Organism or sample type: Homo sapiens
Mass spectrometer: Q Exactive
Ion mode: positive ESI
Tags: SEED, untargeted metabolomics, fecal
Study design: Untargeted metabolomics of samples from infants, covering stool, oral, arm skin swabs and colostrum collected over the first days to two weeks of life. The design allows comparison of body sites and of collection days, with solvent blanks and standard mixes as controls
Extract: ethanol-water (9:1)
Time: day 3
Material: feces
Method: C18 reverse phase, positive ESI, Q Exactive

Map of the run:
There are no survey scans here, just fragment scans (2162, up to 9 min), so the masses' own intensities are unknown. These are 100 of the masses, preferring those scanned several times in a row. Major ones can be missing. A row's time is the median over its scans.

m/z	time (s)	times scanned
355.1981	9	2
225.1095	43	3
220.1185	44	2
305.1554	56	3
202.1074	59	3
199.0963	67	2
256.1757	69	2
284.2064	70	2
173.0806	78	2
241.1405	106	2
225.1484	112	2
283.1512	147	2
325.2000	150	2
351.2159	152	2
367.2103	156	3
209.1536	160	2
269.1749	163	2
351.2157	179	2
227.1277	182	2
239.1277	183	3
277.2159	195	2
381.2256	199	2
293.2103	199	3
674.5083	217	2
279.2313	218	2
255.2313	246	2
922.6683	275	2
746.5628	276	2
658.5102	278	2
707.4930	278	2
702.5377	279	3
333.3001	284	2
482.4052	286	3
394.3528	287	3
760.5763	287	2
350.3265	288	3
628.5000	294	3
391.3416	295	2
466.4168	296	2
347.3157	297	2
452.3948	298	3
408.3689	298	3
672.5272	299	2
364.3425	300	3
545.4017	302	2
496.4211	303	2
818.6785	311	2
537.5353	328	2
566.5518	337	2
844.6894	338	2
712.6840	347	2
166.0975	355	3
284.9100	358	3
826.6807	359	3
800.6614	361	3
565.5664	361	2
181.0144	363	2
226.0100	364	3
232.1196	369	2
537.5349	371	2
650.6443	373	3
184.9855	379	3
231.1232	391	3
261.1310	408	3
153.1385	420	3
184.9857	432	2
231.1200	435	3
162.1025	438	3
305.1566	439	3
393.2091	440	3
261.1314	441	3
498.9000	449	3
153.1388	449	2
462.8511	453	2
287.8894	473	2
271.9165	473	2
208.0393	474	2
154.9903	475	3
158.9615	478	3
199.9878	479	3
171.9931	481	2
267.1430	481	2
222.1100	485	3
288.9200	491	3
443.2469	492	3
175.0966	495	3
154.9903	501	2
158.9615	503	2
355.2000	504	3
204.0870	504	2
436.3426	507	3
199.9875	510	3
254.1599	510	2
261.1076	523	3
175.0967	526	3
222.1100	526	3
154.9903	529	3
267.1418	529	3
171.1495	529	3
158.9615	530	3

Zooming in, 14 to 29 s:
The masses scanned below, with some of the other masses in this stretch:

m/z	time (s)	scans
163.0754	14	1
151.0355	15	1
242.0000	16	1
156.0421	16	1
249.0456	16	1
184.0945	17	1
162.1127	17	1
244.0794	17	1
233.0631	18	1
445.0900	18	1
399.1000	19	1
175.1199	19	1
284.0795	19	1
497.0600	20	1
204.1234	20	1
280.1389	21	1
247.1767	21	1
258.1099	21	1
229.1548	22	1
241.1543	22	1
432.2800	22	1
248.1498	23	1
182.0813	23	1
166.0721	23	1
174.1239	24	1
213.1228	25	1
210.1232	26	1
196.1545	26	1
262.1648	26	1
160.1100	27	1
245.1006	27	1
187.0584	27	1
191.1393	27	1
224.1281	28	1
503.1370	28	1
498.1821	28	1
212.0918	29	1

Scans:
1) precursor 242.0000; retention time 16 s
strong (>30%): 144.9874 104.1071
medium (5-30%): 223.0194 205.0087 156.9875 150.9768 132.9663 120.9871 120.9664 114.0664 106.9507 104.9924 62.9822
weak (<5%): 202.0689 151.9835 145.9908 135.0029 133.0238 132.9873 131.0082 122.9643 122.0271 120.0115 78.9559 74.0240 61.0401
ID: Likely inorganic or metal-containing ion. This scan alone may not settle the call.

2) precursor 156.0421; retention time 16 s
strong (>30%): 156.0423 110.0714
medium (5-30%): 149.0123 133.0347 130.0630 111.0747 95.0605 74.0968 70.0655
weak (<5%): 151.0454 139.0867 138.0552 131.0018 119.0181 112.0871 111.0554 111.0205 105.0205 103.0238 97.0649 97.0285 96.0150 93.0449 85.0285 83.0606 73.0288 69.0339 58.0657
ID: Best ion formula, uncertain: C3H11NO4P+. This spectrum alone may not be enough to confirm it. Some main peaks are unassigned, so the spectrum may be mixed.

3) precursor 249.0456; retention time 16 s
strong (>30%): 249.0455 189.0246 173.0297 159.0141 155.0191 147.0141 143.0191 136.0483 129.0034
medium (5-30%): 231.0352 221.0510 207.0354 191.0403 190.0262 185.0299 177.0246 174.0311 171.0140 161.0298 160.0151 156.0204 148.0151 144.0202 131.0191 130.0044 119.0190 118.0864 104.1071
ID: Neutral losses: CO to 221.0510, C2H4O2 to 189.0246. Formula candidates: C6H9N4O7+ 0.11.

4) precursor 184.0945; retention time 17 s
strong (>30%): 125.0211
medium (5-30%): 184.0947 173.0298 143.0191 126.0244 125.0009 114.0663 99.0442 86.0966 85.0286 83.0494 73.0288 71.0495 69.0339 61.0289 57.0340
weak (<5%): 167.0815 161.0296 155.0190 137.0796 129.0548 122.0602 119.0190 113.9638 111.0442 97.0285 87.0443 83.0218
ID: [M+Na]+ of C7H15NO3, probably Carnitine, C[N+](C)(C)CC(O)CC(=O)O. This scan alone may not settle the call.
Ranked candidates for C7H16NO3 [M+Na]+:
Carnitine, C[N+](C)(C)CC(O)CC(=O)O (72%)
something else (28%)
Annotated peaks:
57.0340: C3H5O+
61.0289: C2H5O2+
69.0339: C4H5O+
71.0495: C4H7O+
73.0288: C3H5O2+
83.0494: C5H7O+
85.0286: C4H5O2+ acylcarnitine marker
86.0966: C5H12N+ (C2H3NaO3 lost)
99.0442: C5H7O2+
111.0442: C6H7O2+
125.0211: C4H6NaO3+ (C3H9N lost)
184.0947: C7H15NNaO3+ (precursor)

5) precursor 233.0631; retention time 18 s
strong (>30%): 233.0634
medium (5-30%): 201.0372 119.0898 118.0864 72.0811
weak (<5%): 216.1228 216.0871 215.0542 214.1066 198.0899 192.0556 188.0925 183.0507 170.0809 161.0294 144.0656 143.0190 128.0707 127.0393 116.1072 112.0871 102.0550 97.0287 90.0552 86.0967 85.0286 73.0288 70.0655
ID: Neutral losses: CH4O to 201.0372. Low-mass fragments fit 102.0550 C4H8NO2+, 90.0552 C3H8NO2+, 73.0288 C3H5O2+, 70.0655 C4H8N+. Possible markers: 70.0655 (proline immonium).

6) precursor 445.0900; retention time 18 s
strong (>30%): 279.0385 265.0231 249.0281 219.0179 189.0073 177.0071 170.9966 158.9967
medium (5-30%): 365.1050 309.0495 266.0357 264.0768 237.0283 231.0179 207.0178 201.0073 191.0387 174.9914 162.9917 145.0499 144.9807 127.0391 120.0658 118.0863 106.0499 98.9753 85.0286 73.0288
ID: Low-mass fragments fit 120.0658 C4H10NO3+, 118.0863 C5H12NO2+, 106.0499 C3H8NO3+, 85.0286 C4H5O2+, 73.0288 C3H5O2+. Formula candidates: C17H21N2O10S+ 0.24.

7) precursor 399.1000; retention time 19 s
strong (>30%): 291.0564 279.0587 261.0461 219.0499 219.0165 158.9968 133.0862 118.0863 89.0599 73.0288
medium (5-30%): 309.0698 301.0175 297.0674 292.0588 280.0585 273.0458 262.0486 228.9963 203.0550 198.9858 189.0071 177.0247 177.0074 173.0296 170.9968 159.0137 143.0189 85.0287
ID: Low-mass fragments fit 118.0863 C5H12NO2+, 89.0599 C4H9O2+, 85.0287 C4H5O2+, 73.0288 C3H5O2+. Possible markers: 89.0599 (polyethylene glycol unit). Formula candidates: C14H20N2NaO10+ 0.25.

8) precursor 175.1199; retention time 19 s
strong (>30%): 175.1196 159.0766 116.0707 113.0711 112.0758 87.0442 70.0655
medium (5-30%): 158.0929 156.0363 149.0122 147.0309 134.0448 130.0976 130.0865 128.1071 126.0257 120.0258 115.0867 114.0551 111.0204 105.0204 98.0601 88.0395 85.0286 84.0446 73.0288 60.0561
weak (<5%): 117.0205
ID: [M+H]+ of C6H14N4O2, probably Arginine, NC(N)=NCCCC(N)C(=O)O. Likely class: Carboxylic acids and derivatives.
Ranked candidates for C6H14N4O2 [M+H]+:
Arginine, NC(N)=NCCCC(N)C(=O)O (85%)
something else (15%)
Annotated peaks:
70.0655: C4H8N+
73.0288: C3H5O2+
84.0446: C4H6NO+ (C2H9N3O lost)
85.0286: C4H5O2+ (C2H10N4 lost)
87.0442: C4H7O2+ (C2H8N4 lost)
88.0395: C3H6NO2+ (C3H9N3 lost)
98.0601: C5H8NO+ (CH7N3O lost)
113.0711: C5H9N2O+ (CH6N2O lost)
114.0551: C5H8NO2+ (CH7N3 lost)
115.0867: C5H11N2O+ (CH4N2O lost)
116.0707: C5H10NO2+ from *CCCC(N)C(=O)O
130.0976: C5H12N3O+ (CH3NO lost)
158.0929: C6H12N3O2+ (NH3 lost)
175.1196: C6H15N4O2+ (precursor)

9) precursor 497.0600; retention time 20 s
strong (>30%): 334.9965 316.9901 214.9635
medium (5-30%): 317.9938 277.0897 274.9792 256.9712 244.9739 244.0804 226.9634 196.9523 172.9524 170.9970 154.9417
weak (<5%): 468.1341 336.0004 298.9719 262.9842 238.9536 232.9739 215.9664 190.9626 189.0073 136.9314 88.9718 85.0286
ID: Likely inorganic or metal-containing ion.

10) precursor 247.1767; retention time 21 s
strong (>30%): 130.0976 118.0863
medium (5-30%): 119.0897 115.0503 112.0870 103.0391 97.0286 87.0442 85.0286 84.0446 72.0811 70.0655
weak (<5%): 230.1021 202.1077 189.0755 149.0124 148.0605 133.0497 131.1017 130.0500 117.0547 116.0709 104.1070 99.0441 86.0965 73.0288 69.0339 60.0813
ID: Low-mass fragments fit 118.0863 C5H12NO2+, 84.0446 C4H6NO+, 72.0811 C4H10N+, 70.0655 C4H8N+. Formula candidates: C10H23N4O3+ 0.14.

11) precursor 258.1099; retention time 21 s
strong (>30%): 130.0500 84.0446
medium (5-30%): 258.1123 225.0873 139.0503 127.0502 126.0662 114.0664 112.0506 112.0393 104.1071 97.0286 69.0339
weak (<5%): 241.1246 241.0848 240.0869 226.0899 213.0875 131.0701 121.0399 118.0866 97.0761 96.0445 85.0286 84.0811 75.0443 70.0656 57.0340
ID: Best ion formula, uncertain: C8H21NO6P+. This scan alone may not settle the call.
Annotated peaks:
69.0339: C4H5O+
75.0443: C3H7O2+
84.0446: C4H6NO+
85.0286: C4H5O2+
97.0286: C5H5O2+
104.1071: C5H14NO+
112.0393: C5H6NO2+
130.0500: C5H8NO3+
258.1123: C8H21NO6P+ (precursor)

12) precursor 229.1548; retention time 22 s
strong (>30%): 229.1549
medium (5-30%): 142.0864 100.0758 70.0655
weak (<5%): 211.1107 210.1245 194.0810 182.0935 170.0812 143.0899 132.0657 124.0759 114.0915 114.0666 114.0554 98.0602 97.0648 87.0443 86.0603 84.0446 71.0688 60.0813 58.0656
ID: [M]+ of C11H21N2O3; best candidate, uncertain: Tmap, CC(C(=O)N1CCCC1C(=O)[O-])[N+](C)(C)C. Likely class: Carboxylic acids and derivatives.
Ranked candidates for C11H20N2O3 [M]+:
Tmap, CC(C(=O)N1CCCC1C(=O)[O-])[N+](C)(C)C (67%)
something else (33%)
Annotated peaks:
58.0656: C3H8N+
60.0813: C3H10N+
70.0655: C4H8N+
86.0603: C4H8NO+
87.0443: C4H7O2+
97.0648: C6H9O+
98.0602: C5H8NO+
100.0758: C5H10NO+
114.0554: C5H8NO2+
114.0915: C6H12NO+
124.0759: C7H10NO+
132.0657: C5H10NO3+ (C6H11N lost)
142.0864: C7H12NO2+ (C4H9NO lost)
170.0812: C8H12NO3+ (C3H9N lost)
229.1549: C11H21N2O3+ (precursor)

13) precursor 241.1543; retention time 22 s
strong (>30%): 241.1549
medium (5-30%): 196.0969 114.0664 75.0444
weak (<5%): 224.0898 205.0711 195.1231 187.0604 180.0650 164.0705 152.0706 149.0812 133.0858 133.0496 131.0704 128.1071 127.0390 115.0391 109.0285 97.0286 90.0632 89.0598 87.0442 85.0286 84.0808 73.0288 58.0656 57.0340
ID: Best ion formula, uncertain: C12H21N2O3+. This scan alone may not settle the call.
Annotated peaks:
57.0340: C3H5O+
58.0656: C3H8N+
73.0288: C3H5O2+
75.0444: C3H7O2+
84.0808: C5H10N+
85.0286: C4H5O2+
87.0442: C4H7O2+
97.0286: C5H5O2+
109.0285: C6H5O2+
115.0391: C5H7O3+
127.0390: C6H7O3+
128.1071: C7H14NO+
131.0704: C6H11O3+
152.0706: C8H10NO2+ (C4H11NO lost)
164.0705: C9H10NO2+
196.0969: C10H14NO3+ (C2H7N lost)
241.1549: C12H21N2O3+ (precursor)

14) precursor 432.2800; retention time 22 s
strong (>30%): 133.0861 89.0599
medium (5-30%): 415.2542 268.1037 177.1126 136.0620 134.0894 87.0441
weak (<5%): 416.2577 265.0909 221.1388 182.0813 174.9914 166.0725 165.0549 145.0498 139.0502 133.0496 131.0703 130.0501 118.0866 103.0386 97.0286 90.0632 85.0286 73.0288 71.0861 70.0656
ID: [M+NH4]+ of C18H38O10, probably Nonaethylene glycol, OCCOCCOCCOCCOCCOCCOCCOCCOCCO. Likely class: Organooxygen compounds.
Ranked candidates for C18H38O10 [M+NH4]+:
Nonaethylene glycol, OCCOCCOCCOCCOCCOCCOCCOCCOCCO (86%)
something else (14%)
Annotated peaks:
87.0441: C4H7O2+
89.0599: C4H9O2+ from *CCOCCO
133.0861: C6H13O3+ from *CCOCCOCCO
177.1126: C8H17O4+ from *CCOCCOCCOCCO
415.2542: C18H39O10+ (NH3 lost)

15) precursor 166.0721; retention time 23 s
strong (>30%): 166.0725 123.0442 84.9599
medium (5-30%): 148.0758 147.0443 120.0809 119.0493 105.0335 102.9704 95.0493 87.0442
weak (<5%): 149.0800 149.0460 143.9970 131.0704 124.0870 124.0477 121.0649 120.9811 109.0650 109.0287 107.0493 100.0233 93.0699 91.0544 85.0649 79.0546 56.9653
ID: Best ion formula, uncertain: C6H8N5O+. This ion alone may not settle the call.

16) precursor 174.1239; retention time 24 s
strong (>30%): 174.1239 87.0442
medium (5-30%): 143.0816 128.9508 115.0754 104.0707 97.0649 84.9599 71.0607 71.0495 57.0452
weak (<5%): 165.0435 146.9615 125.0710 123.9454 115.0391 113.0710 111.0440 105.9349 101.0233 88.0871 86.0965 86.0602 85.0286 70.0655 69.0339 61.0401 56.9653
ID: Best ion formula, uncertain: C7H16N3O2+.
Annotated peaks:
57.0452: C2H5N2+
69.0339: C4H5O+
70.0655: C4H8N+
71.0495: C4H7O+
71.0607: C3H7N2+
85.0286: C4H5O2+ (C3H11N3 lost)
86.0602: C4H8NO+ (C3H8N2O lost)
86.0965: C5H12N+ (C2H4N2O2 lost)
87.0442: C4H7O2+ (C3H9N3 lost)
88.0871: C3H10N3+ (C4H6O2 lost)
97.0649: C6H9O+ (CH7N3O lost)
104.0707: C4H10NO2+ (C3H6N2 lost)
113.0710: C5H9N2O+ (C2H7NO lost)
115.0754: C6H11O2+ (CH5N3 lost)
125.0710: C6H9N2O+
143.0816: C6H11N2O2+ (CH5N lost)
174.1239: C7H16N3O2+ (precursor)

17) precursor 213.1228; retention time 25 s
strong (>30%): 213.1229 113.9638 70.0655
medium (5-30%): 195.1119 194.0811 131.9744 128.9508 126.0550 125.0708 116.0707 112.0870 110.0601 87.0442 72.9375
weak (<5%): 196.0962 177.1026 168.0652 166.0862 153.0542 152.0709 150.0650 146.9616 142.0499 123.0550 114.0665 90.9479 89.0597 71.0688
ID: Tentatively Pro-Pro, O=C(O)C1CCCN1C(=O)C1CCCN1 or a related isomer (C10H16N2O3, [M+H]+).
Annotated peaks:
70.0655: C4H8N+
87.0442: C4H7O2+
110.0601: C6H8NO+
116.0707: C5H10NO2+ (C5H7NO lost)
125.0708: C6H9N2O+ (C4H8O2 lost)
126.0550: C6H8NO2+ (C4H9NO lost)
177.1026: C10H13N2O+ (2 H2O lost)
195.1119: C10H15N2O2+ (H2O lost)
213.1229: C10H17N2O3+ (precursor)

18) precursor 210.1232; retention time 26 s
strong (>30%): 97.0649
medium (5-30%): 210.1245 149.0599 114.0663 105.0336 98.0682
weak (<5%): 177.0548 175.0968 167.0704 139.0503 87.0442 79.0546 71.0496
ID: C10H16N3O2+; most likely C10H15N3O2 as [M+H]+. No structure assigned.
Annotated peaks:
87.0442: C4H7O2+
97.0649: C6H9O+
105.0336: C7H5O+
114.0663: C4H8N3O+ (C6H8O lost)
149.0599: C9H9O2+ (CH7N3 lost)
210.1245: C10H16N3O2+ (precursor)

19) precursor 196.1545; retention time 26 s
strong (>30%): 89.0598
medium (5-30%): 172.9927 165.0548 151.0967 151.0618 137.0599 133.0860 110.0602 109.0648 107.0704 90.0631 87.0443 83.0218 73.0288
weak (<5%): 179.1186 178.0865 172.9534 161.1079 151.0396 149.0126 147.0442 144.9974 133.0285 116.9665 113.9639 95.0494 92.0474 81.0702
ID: Best ion formula, uncertain: C8H22NO4+.
Ranked candidates for C8H18O4 [M+NH4]+:
2-[2-(2-Ethoxyethoxy)ethoxy]ethanol, CCOCCOCCOCCO (21%)
something else (79%)
Annotated peaks:
73.0288: C3H5O2+
87.0443: C4H7O2+
89.0598: C4H9O2+
107.0704: C4H11O3+ (C4H11NO lost)
133.0860: C6H13O3+
151.0967: C6H15O4+ (C2H7N lost)

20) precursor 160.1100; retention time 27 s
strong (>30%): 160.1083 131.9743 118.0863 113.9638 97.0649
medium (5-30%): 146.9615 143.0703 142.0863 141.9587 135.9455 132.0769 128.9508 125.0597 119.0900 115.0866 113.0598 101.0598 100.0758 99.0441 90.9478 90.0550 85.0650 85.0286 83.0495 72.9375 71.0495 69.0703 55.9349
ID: C6H14N3O2+; most likely C6H13N3O2 as [M+H]+. No structure assigned.

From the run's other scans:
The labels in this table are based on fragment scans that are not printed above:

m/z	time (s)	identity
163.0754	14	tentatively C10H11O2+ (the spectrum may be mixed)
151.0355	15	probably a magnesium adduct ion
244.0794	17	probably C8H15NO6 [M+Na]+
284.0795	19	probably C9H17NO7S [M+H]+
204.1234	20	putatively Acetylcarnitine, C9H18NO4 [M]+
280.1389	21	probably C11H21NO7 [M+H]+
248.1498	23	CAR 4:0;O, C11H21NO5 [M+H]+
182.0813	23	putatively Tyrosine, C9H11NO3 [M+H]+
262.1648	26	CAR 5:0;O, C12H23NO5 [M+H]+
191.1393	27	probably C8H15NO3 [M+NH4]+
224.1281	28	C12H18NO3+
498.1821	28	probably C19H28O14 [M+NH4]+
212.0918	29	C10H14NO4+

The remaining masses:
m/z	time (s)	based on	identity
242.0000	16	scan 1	probably an inorganic or metal-containing ion
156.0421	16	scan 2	tentatively C3H11NO4P+ (the spectrum may be mixed)
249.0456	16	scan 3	unknown
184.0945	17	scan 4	likely Carnitine, C7H15NO3 [M+Na]+
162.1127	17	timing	probably [M+H]+ of the molecule that gives 184.0945 (likely Carnitine)
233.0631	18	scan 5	unknown
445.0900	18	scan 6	unknown
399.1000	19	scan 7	unknown
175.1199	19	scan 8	likely Arginine, C6H14N4O2 [M+H]+
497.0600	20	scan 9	probably an inorganic or metal-containing ion
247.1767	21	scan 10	unknown
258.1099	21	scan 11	tentatively C8H21NO6P+
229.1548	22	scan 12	tentatively Tmap, C11H21N2O3 [M]+
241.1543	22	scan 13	tentatively C12H21N2O3+
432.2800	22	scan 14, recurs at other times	likely Nonaethylene glycol, C18H38O10 [M+NH4]+, usually a lab contaminant (perhaps background, or a peak's tail)
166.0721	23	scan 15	tentatively C6H8N5O+
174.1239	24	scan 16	tentatively C7H16N3O2+
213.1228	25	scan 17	tentatively Pro-Pro or an isomer, C10H16N2O3 [M+H]+
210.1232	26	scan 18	probably C10H15N3O2 [M+H]+
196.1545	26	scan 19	tentatively C8H22NO4+
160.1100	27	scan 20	probably C6H13N3O2 [M+H]+
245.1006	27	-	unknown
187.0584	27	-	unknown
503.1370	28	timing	probably [M+Na]+ of the molecule that gives 498.1821 (C19H28O14)

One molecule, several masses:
- At 17 s, 2 masses probably come from one molecule, likely Carnitine (C7H15NO3): 184.0945 [M+Na]+ and 162.1127 [M+H]+.
- At 28 s, 2 masses probably come from one molecule, C19H28O14: 498.1821 [M+NH4]+ and 503.1370 [M+Na]+.